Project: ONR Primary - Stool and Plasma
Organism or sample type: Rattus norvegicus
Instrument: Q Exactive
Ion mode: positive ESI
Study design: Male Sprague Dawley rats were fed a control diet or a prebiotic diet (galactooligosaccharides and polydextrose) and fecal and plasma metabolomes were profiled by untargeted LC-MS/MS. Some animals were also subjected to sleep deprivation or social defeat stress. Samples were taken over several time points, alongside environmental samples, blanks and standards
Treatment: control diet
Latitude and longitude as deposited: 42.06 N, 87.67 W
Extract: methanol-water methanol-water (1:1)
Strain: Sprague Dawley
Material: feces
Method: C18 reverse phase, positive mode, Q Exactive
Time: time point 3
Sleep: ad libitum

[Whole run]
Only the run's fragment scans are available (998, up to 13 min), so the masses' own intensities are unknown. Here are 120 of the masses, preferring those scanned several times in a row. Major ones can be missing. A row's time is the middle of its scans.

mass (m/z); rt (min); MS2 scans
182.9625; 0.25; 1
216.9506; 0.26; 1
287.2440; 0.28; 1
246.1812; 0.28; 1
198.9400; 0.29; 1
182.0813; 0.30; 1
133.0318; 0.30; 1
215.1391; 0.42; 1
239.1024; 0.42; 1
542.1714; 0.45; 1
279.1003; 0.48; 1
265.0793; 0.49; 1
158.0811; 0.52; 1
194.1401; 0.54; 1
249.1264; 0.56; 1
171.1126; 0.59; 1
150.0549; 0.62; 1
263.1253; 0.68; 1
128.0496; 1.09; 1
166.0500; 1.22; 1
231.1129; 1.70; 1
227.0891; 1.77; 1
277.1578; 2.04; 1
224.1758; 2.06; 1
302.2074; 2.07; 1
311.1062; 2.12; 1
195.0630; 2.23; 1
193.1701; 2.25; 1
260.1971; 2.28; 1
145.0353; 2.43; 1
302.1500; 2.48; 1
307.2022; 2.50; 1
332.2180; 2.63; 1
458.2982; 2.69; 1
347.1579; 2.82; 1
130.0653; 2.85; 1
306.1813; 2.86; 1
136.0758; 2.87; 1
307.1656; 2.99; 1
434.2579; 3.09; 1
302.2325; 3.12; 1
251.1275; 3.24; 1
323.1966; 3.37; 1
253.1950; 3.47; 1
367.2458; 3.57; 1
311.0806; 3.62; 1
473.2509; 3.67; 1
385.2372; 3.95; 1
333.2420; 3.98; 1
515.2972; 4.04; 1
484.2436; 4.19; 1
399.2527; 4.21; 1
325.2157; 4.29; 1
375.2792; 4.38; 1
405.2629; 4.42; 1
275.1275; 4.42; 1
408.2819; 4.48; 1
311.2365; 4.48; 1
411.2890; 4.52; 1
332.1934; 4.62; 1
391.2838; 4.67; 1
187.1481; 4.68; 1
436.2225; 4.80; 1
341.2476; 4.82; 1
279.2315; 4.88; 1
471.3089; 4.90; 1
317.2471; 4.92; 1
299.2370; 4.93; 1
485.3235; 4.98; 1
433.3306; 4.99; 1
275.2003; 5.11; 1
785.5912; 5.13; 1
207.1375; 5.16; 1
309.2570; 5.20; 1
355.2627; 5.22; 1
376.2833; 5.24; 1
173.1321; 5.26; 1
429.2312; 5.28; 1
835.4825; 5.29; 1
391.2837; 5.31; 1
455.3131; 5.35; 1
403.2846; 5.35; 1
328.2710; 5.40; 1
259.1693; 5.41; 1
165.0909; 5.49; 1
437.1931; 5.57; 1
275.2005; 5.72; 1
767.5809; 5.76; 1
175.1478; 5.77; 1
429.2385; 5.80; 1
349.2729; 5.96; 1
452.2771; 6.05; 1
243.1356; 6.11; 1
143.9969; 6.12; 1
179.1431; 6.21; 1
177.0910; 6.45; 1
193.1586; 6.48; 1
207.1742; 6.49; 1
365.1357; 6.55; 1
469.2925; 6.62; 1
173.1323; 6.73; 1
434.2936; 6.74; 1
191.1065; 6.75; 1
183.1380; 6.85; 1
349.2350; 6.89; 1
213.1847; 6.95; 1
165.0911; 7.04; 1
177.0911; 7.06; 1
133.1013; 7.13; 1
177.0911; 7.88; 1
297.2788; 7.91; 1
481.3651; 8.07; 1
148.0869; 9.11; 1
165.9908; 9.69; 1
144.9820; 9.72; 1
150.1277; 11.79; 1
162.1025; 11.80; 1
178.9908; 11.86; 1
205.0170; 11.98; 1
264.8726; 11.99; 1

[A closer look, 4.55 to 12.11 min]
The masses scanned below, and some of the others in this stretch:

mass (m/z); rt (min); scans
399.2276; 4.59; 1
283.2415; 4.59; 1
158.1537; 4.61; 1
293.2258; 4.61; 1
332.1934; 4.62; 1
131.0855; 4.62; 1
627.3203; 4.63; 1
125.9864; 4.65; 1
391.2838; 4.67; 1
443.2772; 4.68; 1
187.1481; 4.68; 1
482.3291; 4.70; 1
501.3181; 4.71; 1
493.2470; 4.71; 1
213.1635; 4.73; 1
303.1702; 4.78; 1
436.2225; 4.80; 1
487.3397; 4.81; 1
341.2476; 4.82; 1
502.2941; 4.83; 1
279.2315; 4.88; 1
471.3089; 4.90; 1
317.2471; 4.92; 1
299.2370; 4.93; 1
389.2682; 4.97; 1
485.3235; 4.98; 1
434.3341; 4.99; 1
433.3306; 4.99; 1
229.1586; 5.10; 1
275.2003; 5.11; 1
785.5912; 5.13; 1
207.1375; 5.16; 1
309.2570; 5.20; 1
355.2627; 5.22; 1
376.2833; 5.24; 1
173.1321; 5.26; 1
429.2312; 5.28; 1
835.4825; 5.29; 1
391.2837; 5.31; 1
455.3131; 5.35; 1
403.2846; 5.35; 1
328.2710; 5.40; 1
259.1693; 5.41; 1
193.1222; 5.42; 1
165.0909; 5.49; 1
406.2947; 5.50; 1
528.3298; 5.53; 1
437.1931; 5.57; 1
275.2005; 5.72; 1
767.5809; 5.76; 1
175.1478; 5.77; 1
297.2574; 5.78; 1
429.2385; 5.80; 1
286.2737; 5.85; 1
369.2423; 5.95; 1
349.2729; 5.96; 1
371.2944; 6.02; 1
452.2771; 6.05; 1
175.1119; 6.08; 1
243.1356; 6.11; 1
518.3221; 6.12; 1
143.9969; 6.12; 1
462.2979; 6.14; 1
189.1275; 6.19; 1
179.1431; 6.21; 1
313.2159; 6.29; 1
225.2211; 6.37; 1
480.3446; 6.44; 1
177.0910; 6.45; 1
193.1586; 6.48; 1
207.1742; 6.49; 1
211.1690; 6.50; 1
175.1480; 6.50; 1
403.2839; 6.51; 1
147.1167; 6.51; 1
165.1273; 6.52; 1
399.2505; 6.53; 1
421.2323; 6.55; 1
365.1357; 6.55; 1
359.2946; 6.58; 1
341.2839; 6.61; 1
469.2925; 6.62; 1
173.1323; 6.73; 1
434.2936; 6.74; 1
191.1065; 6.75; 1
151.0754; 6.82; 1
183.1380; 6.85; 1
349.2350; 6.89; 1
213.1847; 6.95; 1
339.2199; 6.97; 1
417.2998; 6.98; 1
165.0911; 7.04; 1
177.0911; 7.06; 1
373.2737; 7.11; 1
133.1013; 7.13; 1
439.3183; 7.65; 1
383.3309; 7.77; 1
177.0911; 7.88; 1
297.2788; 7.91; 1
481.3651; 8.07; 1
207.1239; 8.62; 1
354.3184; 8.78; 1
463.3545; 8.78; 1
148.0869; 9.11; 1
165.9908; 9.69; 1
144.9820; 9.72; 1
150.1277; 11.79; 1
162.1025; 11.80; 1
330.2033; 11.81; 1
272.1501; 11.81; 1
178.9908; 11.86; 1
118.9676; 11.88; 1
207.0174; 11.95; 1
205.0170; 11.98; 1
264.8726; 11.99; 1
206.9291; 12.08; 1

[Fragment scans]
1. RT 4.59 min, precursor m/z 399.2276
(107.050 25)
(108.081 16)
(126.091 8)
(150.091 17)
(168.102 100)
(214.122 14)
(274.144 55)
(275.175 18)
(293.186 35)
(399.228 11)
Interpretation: Likely formula C23H30N2O4 ([M+H]+, ion C23H31N2O4+). Estimated probability 0.82.
Assigned peaks: 399.228 precursor; 293.186 C16H25N2O3+; 275.175 C16H23N2O2+; 274.144 C16H20NO3+; 214.122 C14H16NO+; 168.102 C9H14NO2+; 150.091 C9H12NO+; 126.091 C7H12NO+; 108.081 C7H10N+; 107.050 C7H7O+

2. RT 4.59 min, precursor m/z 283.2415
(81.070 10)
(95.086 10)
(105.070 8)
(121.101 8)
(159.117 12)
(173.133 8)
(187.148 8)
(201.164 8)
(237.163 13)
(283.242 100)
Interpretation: Ion formula probably C21H31+. Estimated probability 0.50.
Assigned peaks: 283.242 precursor; 201.164 C15H21+ (loss of C6H10); 187.148 C14H19+ (loss of C7H12); 173.133 C13H17+; 159.117 C12H15+; 121.101 C9H13+; 105.070 C8H9+; 95.086 C7H11+; 81.070 C6H9+

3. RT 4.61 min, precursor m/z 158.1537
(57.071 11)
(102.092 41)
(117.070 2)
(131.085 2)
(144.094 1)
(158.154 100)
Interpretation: Likely formula C9H19NO ([M+H]+, ion C9H20NO+). This scan alone may not settle the call. Estimated probability 0.92.
Assigned peaks: 158.154 precursor; 102.092 C5H12NO+ (loss of C4H8); 57.071 C4H9+

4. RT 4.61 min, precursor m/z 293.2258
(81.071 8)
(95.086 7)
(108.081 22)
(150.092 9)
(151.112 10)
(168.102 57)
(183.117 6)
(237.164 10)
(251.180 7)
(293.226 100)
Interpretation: Ion formula probably C22H29+. Another ion of the same compound would help confirm this.

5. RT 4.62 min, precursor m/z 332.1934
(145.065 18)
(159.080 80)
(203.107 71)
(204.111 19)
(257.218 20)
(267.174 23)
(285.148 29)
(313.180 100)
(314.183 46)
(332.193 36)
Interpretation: [M+H]+ of C20H26O4; a weak lead is 15-Hydroxy-7-oxodehydroabietic acid, CC(C)(O)c1ccc2c(c1)C(=O)CC1C(C)(C(=O)O)CCCC21C or something close to it. The selected precursor is its M+1 isotope peak. Estimated probability 0.67.

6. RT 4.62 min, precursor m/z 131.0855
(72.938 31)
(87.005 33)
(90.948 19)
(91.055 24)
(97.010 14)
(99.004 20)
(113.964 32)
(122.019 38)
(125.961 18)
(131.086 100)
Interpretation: Fragments with one fitting formula: 91.055 C7H7+. Possible markers: 91.055 (benzyl or tropylium).

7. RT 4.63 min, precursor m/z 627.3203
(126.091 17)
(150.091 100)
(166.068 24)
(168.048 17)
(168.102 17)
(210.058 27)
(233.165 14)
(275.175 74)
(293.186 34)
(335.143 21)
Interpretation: Ion formula probably C33H47N4O6S+. Estimated probability 0.81.
Assigned peaks: 293.186 C16H25N2O3+; 275.175 C16H23N2O2+; 233.165 C14H21N2O+; 210.058 C10H12NO2S+; 168.102 C9H14NO2+; 168.048 C8H10NOS+; 166.068 C9H12NS+; 150.091 C9H12NO+; 126.091 C7H12NO+

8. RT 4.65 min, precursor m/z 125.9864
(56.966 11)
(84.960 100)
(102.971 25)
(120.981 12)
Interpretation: Likely calcium adduct ion: CaC3H4NO2+. Estimated probability 0.65.

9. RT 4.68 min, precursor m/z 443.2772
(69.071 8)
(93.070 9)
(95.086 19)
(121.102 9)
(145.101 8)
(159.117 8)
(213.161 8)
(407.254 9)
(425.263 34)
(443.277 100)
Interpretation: Ion formula probably C27H39O5+. This scan alone may not settle the call. Estimated probability 0.74.
Assigned peaks: 443.277 precursor; 159.117 C12H15+; 145.101 C11H13+; 121.102 C9H13+; 95.086 C7H11+; 93.070 C7H9+; 69.071 C5H9+

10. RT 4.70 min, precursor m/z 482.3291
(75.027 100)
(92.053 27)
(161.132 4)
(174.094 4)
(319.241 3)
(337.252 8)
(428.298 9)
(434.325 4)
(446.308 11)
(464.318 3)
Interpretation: Tentatively CSCCNC(=O)CCC(C)C1CCC2C3C(O)C(O)C4CC(O)CCC4(C)C3CCC12C (C27H47NO4S, [M+H]+). Estimated probability 0.57.
Chance of each structure for C27H47NO4S [M+H]+: 57% CSCCNC(=O)CCC(C)C1CCC2C3C(O)C(O)C4CC(O)CCC4(C)C3CCC12C; 17% CSCCNC(=O)CCC(C)C1CCC2C3C(O)CC4CC(O)CCC4(C)C3CC(O)C12C; 26% none of these
Assigned peaks: 446.308 C27H44NO2S+ (loss of 2 H2O); 428.298 C27H42NOS+ (loss of 3 H2O); 337.252 C24H33O+; 161.132 C12H17+; 92.053 C3H10NS+; 75.027 C3H7S+

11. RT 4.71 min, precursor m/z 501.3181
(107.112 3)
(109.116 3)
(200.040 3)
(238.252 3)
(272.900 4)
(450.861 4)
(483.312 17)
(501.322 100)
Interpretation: Ion formula probably C28H46NaO6+. This scan alone may not settle the call.

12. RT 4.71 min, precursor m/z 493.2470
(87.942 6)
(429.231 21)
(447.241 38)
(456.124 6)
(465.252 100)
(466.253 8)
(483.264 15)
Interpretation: Tentative formulas, best first: C23H41O9S+ 0.09. Neutral losses: CO to 465.252, CH2O2 to 447.241, CH2O2 + H2O to 429.231.

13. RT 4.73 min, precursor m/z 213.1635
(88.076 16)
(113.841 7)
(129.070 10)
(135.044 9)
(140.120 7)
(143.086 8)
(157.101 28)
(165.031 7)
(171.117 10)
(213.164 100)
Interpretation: Ion formula probably C16H21+. May be an in-source fragment. Estimated probability 0.88.
Assigned peaks: 213.164 precursor; 171.117 C13H15+ (loss of C3H6); 157.101 C12H13+ (loss of C4H8); 143.086 C11H11+ (loss of C5H10); 129.070 C10H9+ (loss of C6H12)

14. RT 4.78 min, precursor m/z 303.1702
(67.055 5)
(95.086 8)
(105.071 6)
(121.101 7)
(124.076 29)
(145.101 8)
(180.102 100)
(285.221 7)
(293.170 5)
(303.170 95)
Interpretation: Ion formula probably C17H23N2O3+. Estimated probability 0.53.
Assigned peaks: 303.170 precursor; 180.102 C10H14NO2+; 145.101 C11H13+; 124.076 C7H10NO+; 121.101 C9H13+; 105.071 C8H9+; 95.086 C7H11+; 67.055 C5H7+

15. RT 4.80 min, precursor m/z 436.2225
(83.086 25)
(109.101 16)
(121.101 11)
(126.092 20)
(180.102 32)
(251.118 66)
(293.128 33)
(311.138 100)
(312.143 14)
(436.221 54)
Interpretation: Tentative formulas, best first: C25H30N3O4+ 0.83; C21H36NNaO5P+ 0.10. Top candidate: [M+H]+ of C25H29N3O4. Under C25H30N3O4+: fragments: 311.138 C18H19N2O3+, 293.128 C18H17N2O2+, 251.118 C16H15N2O+, 180.102 C10H14NO2+, 126.092 C7H12NO+, 121.101 C9H13+, 109.101 C8H13+, 83.086 C6H11+.

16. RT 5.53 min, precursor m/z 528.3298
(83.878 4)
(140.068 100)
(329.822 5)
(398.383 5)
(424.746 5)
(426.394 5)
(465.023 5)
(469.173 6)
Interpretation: No annotation.

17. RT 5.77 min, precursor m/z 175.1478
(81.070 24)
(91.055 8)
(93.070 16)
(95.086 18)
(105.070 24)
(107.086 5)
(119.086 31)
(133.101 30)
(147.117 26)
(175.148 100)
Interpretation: Ion formula C13H19+; adduct and structure open. Estimated probability 1.00.
Chance of each structure for C13H20O [M+H-H2O]+: 12% 2,5,5-trimethyl-1,3,6,7-tetrahydronaphthalen-2-ol, CC1(O)CC=C2C(=CCCC2(C)C)C1; 3% CC1=CC2=CC(O)CC(C)(C)C2CC1 (in silico); 85% none of these
Assigned peaks: 175.148 precursor; 147.117 C11H15+ (loss of C2H4); 133.101 C10H13+ (loss of C3H6); 119.086 C9H11+ (loss of C4H8); 107.086 C8H11+ (loss of C5H8); 105.070 C8H9+ (loss of C5H10); 95.086 C7H11+ (loss of C6H8); 93.070 C7H9+ (loss of C6H10); 91.055 C7H7+ (loss of C6H12); 81.070 C6H9+ (loss of C7H10)

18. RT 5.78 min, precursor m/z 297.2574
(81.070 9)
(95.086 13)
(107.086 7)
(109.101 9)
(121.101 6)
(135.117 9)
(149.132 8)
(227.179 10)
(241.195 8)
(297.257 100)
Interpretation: Ion formula C22H33+; adduct and structure open. Estimated probability 0.94.
Assigned peaks: 297.257 precursor; 241.195 C18H25+ (loss of C4H8); 227.179 C17H23+ (loss of C5H10); 149.132 C11H17+; 135.117 C10H15+; 121.101 C9H13+; 109.101 C8H13+; 107.086 C8H11+; 95.086 C7H11+; 81.070 C6H9+

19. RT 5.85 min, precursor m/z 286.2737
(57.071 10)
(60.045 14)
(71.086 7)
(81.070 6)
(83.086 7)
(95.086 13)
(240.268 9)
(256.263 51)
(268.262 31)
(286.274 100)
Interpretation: Ion formula C17H36NO2+; adduct and structure open. Estimated probability 1.00.
Assigned peaks: 286.274 precursor; 256.263 C16H34NO+ (loss of CH2O); 240.268 C16H34N+ (loss of CH2O2); 95.086 C7H11+; 83.086 C6H11+; 81.070 C6H9+; 71.086 C5H11+; 60.045 C2H6NO+; 57.071 C4H9+

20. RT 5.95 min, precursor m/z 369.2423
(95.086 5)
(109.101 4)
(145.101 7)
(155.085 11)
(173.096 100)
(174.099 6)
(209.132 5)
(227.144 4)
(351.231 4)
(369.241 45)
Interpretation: Ion formula probably C24H33O3+. Estimated probability 0.60.
Assigned peaks: 369.241 precursor; 351.231 C24H31O2+ (loss of H2O); 209.132 C16H17+; 173.096 C12H13O+; 155.085 C12H11+; 145.101 C11H13+; 95.086 C7H11+

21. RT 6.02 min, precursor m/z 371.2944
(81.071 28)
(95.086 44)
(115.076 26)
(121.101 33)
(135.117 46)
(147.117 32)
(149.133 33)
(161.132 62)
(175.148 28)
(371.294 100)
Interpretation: Ion formula C25H39O2+; adduct and structure open. Estimated probability 1.00.
Assigned peaks: 371.294 precursor; 175.148 C13H19+; 161.132 C12H17+; 149.133 C11H17+; 147.117 C11H15+; 135.117 C10H15+; 121.101 C9H13+; 115.076 C6H11O2+; 95.086 C7H11+; 81.071 C6H9+

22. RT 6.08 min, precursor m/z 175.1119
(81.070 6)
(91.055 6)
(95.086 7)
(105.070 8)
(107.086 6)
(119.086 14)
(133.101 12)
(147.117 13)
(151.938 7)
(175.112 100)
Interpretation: Ion formula C12H15O+; adduct and structure open. Estimated probability 0.99.
Assigned peaks: 175.112 precursor; 147.117 C11H15+ (loss of CO); 133.101 C10H13+ (loss of C2H2O); 119.086 C9H11+ (loss of C3H4O); 107.086 C8H11+ (loss of C4H4O); 105.070 C8H9+ (loss of C4H6O); 95.086 C7H11+ (loss of C5H4O); 91.055 C7H7+ (loss of C5H8O); 81.070 C6H9+ (loss of C6H6O)

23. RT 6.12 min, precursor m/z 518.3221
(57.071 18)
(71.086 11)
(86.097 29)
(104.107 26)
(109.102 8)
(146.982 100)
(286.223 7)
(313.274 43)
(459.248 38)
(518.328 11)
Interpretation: [M+Na]+ of C24H50NO7P. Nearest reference: LPC 16:0; the fit is partial. Branching and the place of the chain on the backbone are not determined.
Assigned peaks: 518.328 precursor; 459.248 C21H41NaO7P+ (loss of C3H9N); 313.274 C19H37O3+; 146.982 C2H5NaO4P+; 109.102 C8H13+; 104.107 C5H14NO+; 86.097 C5H12N+; 71.086 C5H11+; 57.071 C4H9+

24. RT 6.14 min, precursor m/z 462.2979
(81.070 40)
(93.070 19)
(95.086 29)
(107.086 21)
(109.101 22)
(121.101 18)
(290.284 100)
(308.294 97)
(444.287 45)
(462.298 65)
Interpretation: Likely the lipid LPE O-18:3 (C23H44NO6P, [M+H]+). Estimated probability 0.83.
Assigned peaks: 462.298 precursor; 444.287 C23H43NO5P+ (loss of H2O); 308.294 C20H38NO+; 290.284 C20H36N+; 121.101 C9H13+; 109.101 C8H13+; 107.086 C8H11+; 95.086 C7H11+; 93.070 C7H9+; 81.070 C6H9+

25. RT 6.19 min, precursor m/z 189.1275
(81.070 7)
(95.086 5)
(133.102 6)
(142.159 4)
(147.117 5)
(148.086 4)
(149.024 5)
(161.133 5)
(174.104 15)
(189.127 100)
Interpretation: Ion formula C13H17O+; adduct and structure open. Estimated probability 0.92.
Assigned peaks: 189.127 precursor; 174.104 C12H14O+•; 161.133 C12H17+ (loss of CO); 147.117 C11H15+ (loss of C2H2O); 133.102 C10H13+ (loss of C3H4O); 95.086 C7H11+ (loss of C6H6O); 81.070 C6H9+

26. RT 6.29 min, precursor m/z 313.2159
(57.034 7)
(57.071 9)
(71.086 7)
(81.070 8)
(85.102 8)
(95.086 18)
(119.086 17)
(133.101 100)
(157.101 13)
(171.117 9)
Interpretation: Ion formula C21H29O2+; adduct and structure open. Estimated probability 1.00.
Assigned peaks: 171.117 C13H15+; 157.101 C12H13+; 133.101 C10H13+; 119.086 C9H11+; 95.086 C7H11+; 85.102 C6H13+; 81.070 C6H9+; 71.086 C5H11+; 57.071 C4H9+; 57.034 C3H5O+

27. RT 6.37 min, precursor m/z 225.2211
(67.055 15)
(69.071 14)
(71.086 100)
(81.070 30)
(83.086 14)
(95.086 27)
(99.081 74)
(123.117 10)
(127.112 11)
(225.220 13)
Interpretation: Ion formula C15H29O+; adduct and structure open. Estimated probability 1.00.
Assigned peaks: 225.220 precursor; 127.112 C8H15O+ (loss of C7H14); 123.117 C9H15+; 99.081 C6H11O+; 95.086 C7H11+; 83.086 C6H11+; 81.070 C6H9+; 71.086 C5H11+; 69.071 C5H9+; 67.055 C5H7+

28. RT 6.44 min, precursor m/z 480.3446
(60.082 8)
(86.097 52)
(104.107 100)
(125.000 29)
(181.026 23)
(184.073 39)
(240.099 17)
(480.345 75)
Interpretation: Ion formula C24H51NO6P+; adduct and structure open. Estimated probability 1.00.
Assigned peaks: 480.345 precursor; 240.099 C8H19NO5P+; 184.073 C5H15NO4P+; 181.026 C5H10O5P+; 125.000 C2H6O4P+; 104.107 C5H14NO+; 86.097 C5H12N+; 60.082 C3H10N+

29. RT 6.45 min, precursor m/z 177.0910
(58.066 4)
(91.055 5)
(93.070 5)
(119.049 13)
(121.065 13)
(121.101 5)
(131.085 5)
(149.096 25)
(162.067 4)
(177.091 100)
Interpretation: Ion formula C11H13O2+; adduct and structure open. Estimated probability 1.00.
Assigned peaks: 177.091 precursor; 162.067 C10H10O2+•; 149.096 C10H13O+ (loss of CO); 131.085 C10H11+ (loss of CH2O2); 121.101 C9H13+ (loss of C2O2); 121.065 C8H9O+ (loss of C3H4O); 119.049 C8H7O+ (loss of C3H6O); 93.070 C7H9+ (loss of C4H4O2); 91.055 C7H7+ (loss of C4H6O2)

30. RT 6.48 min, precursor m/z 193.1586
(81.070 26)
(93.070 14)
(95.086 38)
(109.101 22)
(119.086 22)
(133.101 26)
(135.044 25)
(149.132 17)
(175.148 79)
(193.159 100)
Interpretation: Ion formula C13H21O+; adduct and structure open. Estimated probability 1.00.
Assigned peaks: 193.159 precursor; 175.148 C13H19+ (loss of H2O); 149.132 C11H17+ (loss of C2H4O); 133.101 C10H13+ (loss of C3H8O); 119.086 C9H11+ (loss of C4H10O); 109.101 C8H13+ (loss of C5H8O); 95.086 C7H11+ (loss of C6H10O); 93.070 C7H9+; 81.070 C6H9+

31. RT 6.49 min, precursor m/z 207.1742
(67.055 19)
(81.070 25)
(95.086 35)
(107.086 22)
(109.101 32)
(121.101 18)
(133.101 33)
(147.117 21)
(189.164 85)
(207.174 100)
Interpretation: Ion formula C14H23O+; adduct and structure open. Estimated probability 1.00.
Assigned peaks: 207.174 precursor; 189.164 C14H21+ (loss of H2O); 147.117 C11H15+ (loss of C3H8O); 133.101 C10H13+ (loss of C4H10O); 121.101 C9H13+ (loss of C5H10O); 109.101 C8H13+ (loss of C6H10O); 107.086 C8H11+; 95.086 C7H11+; 81.070 C6H9+; 67.055 C5H7+

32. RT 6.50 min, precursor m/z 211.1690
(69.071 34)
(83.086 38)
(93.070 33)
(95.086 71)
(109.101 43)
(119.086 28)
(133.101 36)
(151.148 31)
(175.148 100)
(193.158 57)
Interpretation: Level 3: related to the [M+H-H2O]+ ion of 12-Hydroxy lauric acid, O=C(O)CCCCCCCCCCCO, with +C (+12.0000 Da). That gives C13H23O2+. The link is tentative.
Assigned peaks: 193.158 C13H21O+ (loss of H2O); 175.148 C13H19+ (loss of 2 H2O); 151.148 C11H19+ (loss of C2H4O2); 133.101 C10H13+; 109.101 C8H13+; 95.086 C7H11+; 93.070 C7H9+; 83.086 C6H11+; 69.071 C5H9+

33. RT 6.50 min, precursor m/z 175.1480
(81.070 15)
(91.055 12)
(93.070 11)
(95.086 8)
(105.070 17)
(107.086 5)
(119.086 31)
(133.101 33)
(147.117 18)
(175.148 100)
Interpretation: Ion formula C13H19+; adduct and structure open. Estimated probability 1.00.
Assigned peaks: 175.148 precursor; 147.117 C11H15+ (loss of C2H4); 133.101 C10H13+ (loss of C3H6); 119.086 C9H11+ (loss of C4H8); 107.086 C8H11+ (loss of C5H8); 105.070 C8H9+ (loss of C5H10); 95.086 C7H11+ (loss of C6H8); 93.070 C7H9+ (loss of C6H10); 91.055 C7H7+ (loss of C6H12); 81.070 C6H9+ (loss of C7H10)

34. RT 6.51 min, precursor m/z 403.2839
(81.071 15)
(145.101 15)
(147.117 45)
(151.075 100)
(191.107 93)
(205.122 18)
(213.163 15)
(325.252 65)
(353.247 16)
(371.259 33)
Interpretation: Ion formula C25H39O4+; adduct and structure open. Estimated probability 0.99.
Assigned peaks: 371.259 C24H35O3+ (loss of CH4O); 353.247 C24H33O2+; 325.252 C23H33O+ (loss of C2H6O3); 213.163 C16H21+; 205.122 C13H17O2+; 191.107 C12H15O2+; 151.075 C9H11O2+; 147.117 C11H15+; 145.101 C11H13+; 81.071 C6H9+

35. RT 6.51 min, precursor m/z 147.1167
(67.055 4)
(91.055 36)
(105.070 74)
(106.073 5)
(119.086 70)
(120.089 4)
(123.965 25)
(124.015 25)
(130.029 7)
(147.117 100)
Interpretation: Ion formula C11H15+; adduct and structure open. Estimated probability 1.00.
Assigned peaks: 147.117 precursor; 119.086 C9H11+ (loss of C2H4); 105.070 C8H9+ (loss of C3H6); 91.055 C7H7+ (loss of C4H8); 67.055 C5H7+ (loss of C6H8)

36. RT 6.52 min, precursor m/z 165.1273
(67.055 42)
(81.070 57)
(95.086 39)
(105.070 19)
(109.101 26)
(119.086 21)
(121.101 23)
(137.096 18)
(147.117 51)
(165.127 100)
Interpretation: Ion formula C11H17O+; adduct and structure open. Estimated probability 1.00.
Assigned peaks: 165.127 precursor; 147.117 C11H15+ (loss of H2O); 137.096 C9H13O+ (loss of C2H4); 121.101 C9H13+ (loss of C2H4O); 119.086 C9H11+ (loss of C2H6O); 109.101 C8H13+ (loss of C3H4O); 105.070 C8H9+ (loss of C3H8O); 95.086 C7H11+ (loss of C4H6O); 81.070 C6H9+ (loss of C5H8O); 67.055 C5H7+ (loss of C6H10O)

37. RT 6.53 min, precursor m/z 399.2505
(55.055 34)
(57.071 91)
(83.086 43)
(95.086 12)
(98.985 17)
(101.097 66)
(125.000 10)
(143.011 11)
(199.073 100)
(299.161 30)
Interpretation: [M+H]+ of C18H39O7P: Tri(butoxyethyl)phosphate, CCCCOCCOP(=O)(OCCOCCCC)OCCOCCCC. Estimated probability 0.96.
Chance of each structure for C18H39O7P [M+H]+: 96% Tri(butoxyethyl)phosphate, CCCCOCCOP(=O)(OCCOCCCC)OCCOCCCC; 4% none of these
Assigned peaks: 299.161 C12H28O6P+ (*OP(=O)(OCCOCCCC)OCCOCCCC); 199.073 C6H16O5P+; 143.011 C2H8O5P+; 125.000 C2H6O4P+; 101.097 C6H13O+ (*CCOCCCC); 98.985 H4O4P+; 95.086 C7H11+; 83.086 C6H11+; 57.071 C4H9+ (*CCCC); 55.055 C4H7+

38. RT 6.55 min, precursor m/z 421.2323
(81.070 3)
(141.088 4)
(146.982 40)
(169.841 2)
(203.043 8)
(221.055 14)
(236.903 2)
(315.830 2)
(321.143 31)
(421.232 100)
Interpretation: Elutes with scan 37, and the two masses fit one molecule, C18H39O7P, as [M+H]+ there and [M+Na]+ here. The ion is then C18H39NaO7P+.
Chance of each structure for C18H39O7P [M+Na]+: 17% Tri(butoxyethyl)phosphate, CCCCOCCOP(=O)(OCCOCCCC)OCCOCCCC; 83% none of these
Assigned peaks: 421.232 precursor; 321.143 C12H27NaO6P+; 221.055 C6H15NaO5P+; 146.982 C2H5NaO4P+; 141.088 C6H14NaO2+; 81.070 C6H9+

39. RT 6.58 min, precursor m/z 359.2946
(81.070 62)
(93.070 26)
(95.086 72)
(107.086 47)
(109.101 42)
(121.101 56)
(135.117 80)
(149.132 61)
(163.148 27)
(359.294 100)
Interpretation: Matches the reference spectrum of Lithocholic acid. Formula C24H40O3, ion [M+H-H2O]+, structure CC(CCC(=O)O)C1CCC2C3CCC4CC(O)CCC4(C)C3CCC12C.
Assigned peaks: 359.294 precursor; 163.148 C12H19+; 149.132 C11H17+; 135.117 C10H15+; 121.101 C9H13+; 109.101 C8H13+; 107.086 C8H11+; 95.086 C7H11+; 93.070 C7H9+; 81.070 C6H9+

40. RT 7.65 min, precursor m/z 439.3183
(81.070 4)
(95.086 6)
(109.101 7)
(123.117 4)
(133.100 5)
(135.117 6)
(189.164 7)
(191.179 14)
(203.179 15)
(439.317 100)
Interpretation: Tentative formulas, best first: C22H48O6P+ 0.66. Top candidate: [M+H]+ of C22H47O6P. Under C22H48O6P+: fragment formulas: 203.179 C15H23+, 191.179 C14H23+, 189.164 C14H21+, 135.117 C10H15+, 133.100 C10H13+, 123.117 C9H15+, 109.101 C8H13+, 95.086 C7H11+, 81.070 C6H9+.

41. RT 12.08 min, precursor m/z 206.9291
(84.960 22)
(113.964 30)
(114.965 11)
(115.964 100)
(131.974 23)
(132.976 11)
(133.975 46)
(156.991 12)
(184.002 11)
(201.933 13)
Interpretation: Likely inorganic or metal-containing ion. Estimated probability 0.80.

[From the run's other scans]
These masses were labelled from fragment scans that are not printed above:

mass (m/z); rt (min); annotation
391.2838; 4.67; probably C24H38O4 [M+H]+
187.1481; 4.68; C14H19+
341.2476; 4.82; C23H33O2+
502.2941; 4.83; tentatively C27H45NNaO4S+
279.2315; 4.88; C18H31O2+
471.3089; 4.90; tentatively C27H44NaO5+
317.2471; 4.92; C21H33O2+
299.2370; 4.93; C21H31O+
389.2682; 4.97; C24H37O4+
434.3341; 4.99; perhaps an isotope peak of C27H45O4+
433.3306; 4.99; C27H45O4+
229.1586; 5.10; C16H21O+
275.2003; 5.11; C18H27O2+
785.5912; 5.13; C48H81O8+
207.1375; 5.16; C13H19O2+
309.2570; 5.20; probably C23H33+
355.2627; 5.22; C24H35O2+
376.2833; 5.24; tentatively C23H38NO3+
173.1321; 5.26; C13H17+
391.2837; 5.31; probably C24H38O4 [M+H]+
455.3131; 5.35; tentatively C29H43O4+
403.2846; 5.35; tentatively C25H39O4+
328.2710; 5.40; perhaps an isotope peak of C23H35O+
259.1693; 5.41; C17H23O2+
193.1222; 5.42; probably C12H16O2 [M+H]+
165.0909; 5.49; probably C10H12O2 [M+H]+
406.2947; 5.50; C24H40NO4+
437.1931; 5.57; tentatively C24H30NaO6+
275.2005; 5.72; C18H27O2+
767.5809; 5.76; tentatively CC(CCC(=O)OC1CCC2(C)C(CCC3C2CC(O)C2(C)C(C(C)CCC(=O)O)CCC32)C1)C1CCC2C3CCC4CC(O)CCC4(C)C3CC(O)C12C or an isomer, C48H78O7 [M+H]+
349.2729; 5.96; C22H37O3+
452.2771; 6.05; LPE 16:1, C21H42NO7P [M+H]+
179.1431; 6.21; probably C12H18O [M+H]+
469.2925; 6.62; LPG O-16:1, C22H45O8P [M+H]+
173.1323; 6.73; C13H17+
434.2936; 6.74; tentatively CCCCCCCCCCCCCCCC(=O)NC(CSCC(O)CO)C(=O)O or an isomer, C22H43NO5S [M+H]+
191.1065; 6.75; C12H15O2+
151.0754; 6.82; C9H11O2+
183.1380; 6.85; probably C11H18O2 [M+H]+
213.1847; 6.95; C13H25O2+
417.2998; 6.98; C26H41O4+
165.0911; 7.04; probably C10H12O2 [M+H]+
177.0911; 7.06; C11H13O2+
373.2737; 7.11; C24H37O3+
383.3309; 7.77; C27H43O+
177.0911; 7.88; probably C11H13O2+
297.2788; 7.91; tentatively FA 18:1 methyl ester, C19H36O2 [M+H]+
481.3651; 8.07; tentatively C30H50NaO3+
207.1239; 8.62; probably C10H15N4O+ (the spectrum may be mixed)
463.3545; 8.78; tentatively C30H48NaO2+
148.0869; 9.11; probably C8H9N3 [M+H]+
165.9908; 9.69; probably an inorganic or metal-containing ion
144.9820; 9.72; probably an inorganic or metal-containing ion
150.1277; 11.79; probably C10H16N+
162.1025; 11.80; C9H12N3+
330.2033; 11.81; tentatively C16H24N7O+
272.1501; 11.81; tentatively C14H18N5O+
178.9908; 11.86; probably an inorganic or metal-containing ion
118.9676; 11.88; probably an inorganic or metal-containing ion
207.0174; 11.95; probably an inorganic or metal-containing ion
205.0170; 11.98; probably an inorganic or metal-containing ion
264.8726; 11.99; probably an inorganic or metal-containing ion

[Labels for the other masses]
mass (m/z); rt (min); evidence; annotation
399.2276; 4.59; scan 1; probably C23H30N2O4 [M+H]+
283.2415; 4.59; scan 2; tentatively C21H31+
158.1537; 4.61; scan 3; probably C9H19NO [M+H]+
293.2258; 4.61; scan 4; tentatively C22H29+
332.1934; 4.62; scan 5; perhaps an isotope peak of C20H27O4+
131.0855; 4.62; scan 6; unassigned
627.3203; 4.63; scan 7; tentatively C33H47N4O6S+
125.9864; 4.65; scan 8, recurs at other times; probably a calcium adduct ion (perhaps background, or a peak's tail)
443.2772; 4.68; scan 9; tentatively C27H39O5+
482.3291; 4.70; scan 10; tentatively CSCCNC(=O)CCC(C)C1CCC2C3C(O)C(O)C4CC(O)CCC4(C)C3CCC12C, C27H47NO4S [M+H]+
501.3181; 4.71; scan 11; tentatively C28H46NaO6+
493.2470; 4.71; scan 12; unassigned
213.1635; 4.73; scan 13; tentatively C16H21+
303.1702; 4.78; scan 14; tentatively C17H23N2O3+
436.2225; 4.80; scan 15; unassigned
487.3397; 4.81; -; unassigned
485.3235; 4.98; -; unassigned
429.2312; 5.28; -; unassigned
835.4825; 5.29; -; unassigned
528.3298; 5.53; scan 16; unassigned
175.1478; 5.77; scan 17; C13H19+
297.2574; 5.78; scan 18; C22H33+
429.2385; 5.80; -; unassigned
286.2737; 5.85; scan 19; C17H36NO2+
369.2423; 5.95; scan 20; tentatively C24H33O3+
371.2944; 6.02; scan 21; C25H39O2+
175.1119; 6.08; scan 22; C12H15O+
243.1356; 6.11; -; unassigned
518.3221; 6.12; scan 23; tentatively LPC 16:0 or an isomer, C24H50NO7P [M+Na]+
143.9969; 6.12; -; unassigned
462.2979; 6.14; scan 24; likely LPE O-18:3, C23H44NO6P [M+H]+
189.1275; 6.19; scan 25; C13H17O+
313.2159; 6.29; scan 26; C21H29O2+
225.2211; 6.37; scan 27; C15H29O+
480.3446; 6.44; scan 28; C24H51NO6P+
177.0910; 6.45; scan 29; C11H13O2+
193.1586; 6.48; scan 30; C13H21O+
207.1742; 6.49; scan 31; C14H23O+
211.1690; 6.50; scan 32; C13H23O2+
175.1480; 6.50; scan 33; C13H19+
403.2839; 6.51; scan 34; C25H39O4+
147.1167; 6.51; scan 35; C11H15+
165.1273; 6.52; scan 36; C11H17O+
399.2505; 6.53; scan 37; Tri(butoxyethyl)phosphate, C18H39O7P [M+H]+, usually a lab contaminant
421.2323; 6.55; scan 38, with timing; probably [M+Na]+ of the molecule that gives 399.2505 (Tri(butoxyethyl)phosphate), usually a lab contaminant
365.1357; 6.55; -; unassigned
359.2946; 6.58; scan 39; putatively Lithocholic acid, C24H40O3 [M+H-H2O]+
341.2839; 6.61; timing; probably [M+H-2H2O]+ of the molecule that gives 359.2946 (putatively Lithocholic acid)
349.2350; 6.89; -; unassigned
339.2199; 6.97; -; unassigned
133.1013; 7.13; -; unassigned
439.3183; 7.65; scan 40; unassigned
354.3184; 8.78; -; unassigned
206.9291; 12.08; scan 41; probably an inorganic or metal-containing ion

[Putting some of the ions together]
- At 6.53 min, 2 masses probably come from one molecule, Tri(butoxyethyl)phosphate (C18H39O7P), usually a lab contaminant: 399.2505 [M+H]+ and 421.2323 [M+Na]+.
- At 6.58 min, 2 masses probably come from one molecule, putatively Lithocholic acid (C24H40O3): 359.2946 [M+H-H2O]+ and 341.2839 [M+H-2H2O]+.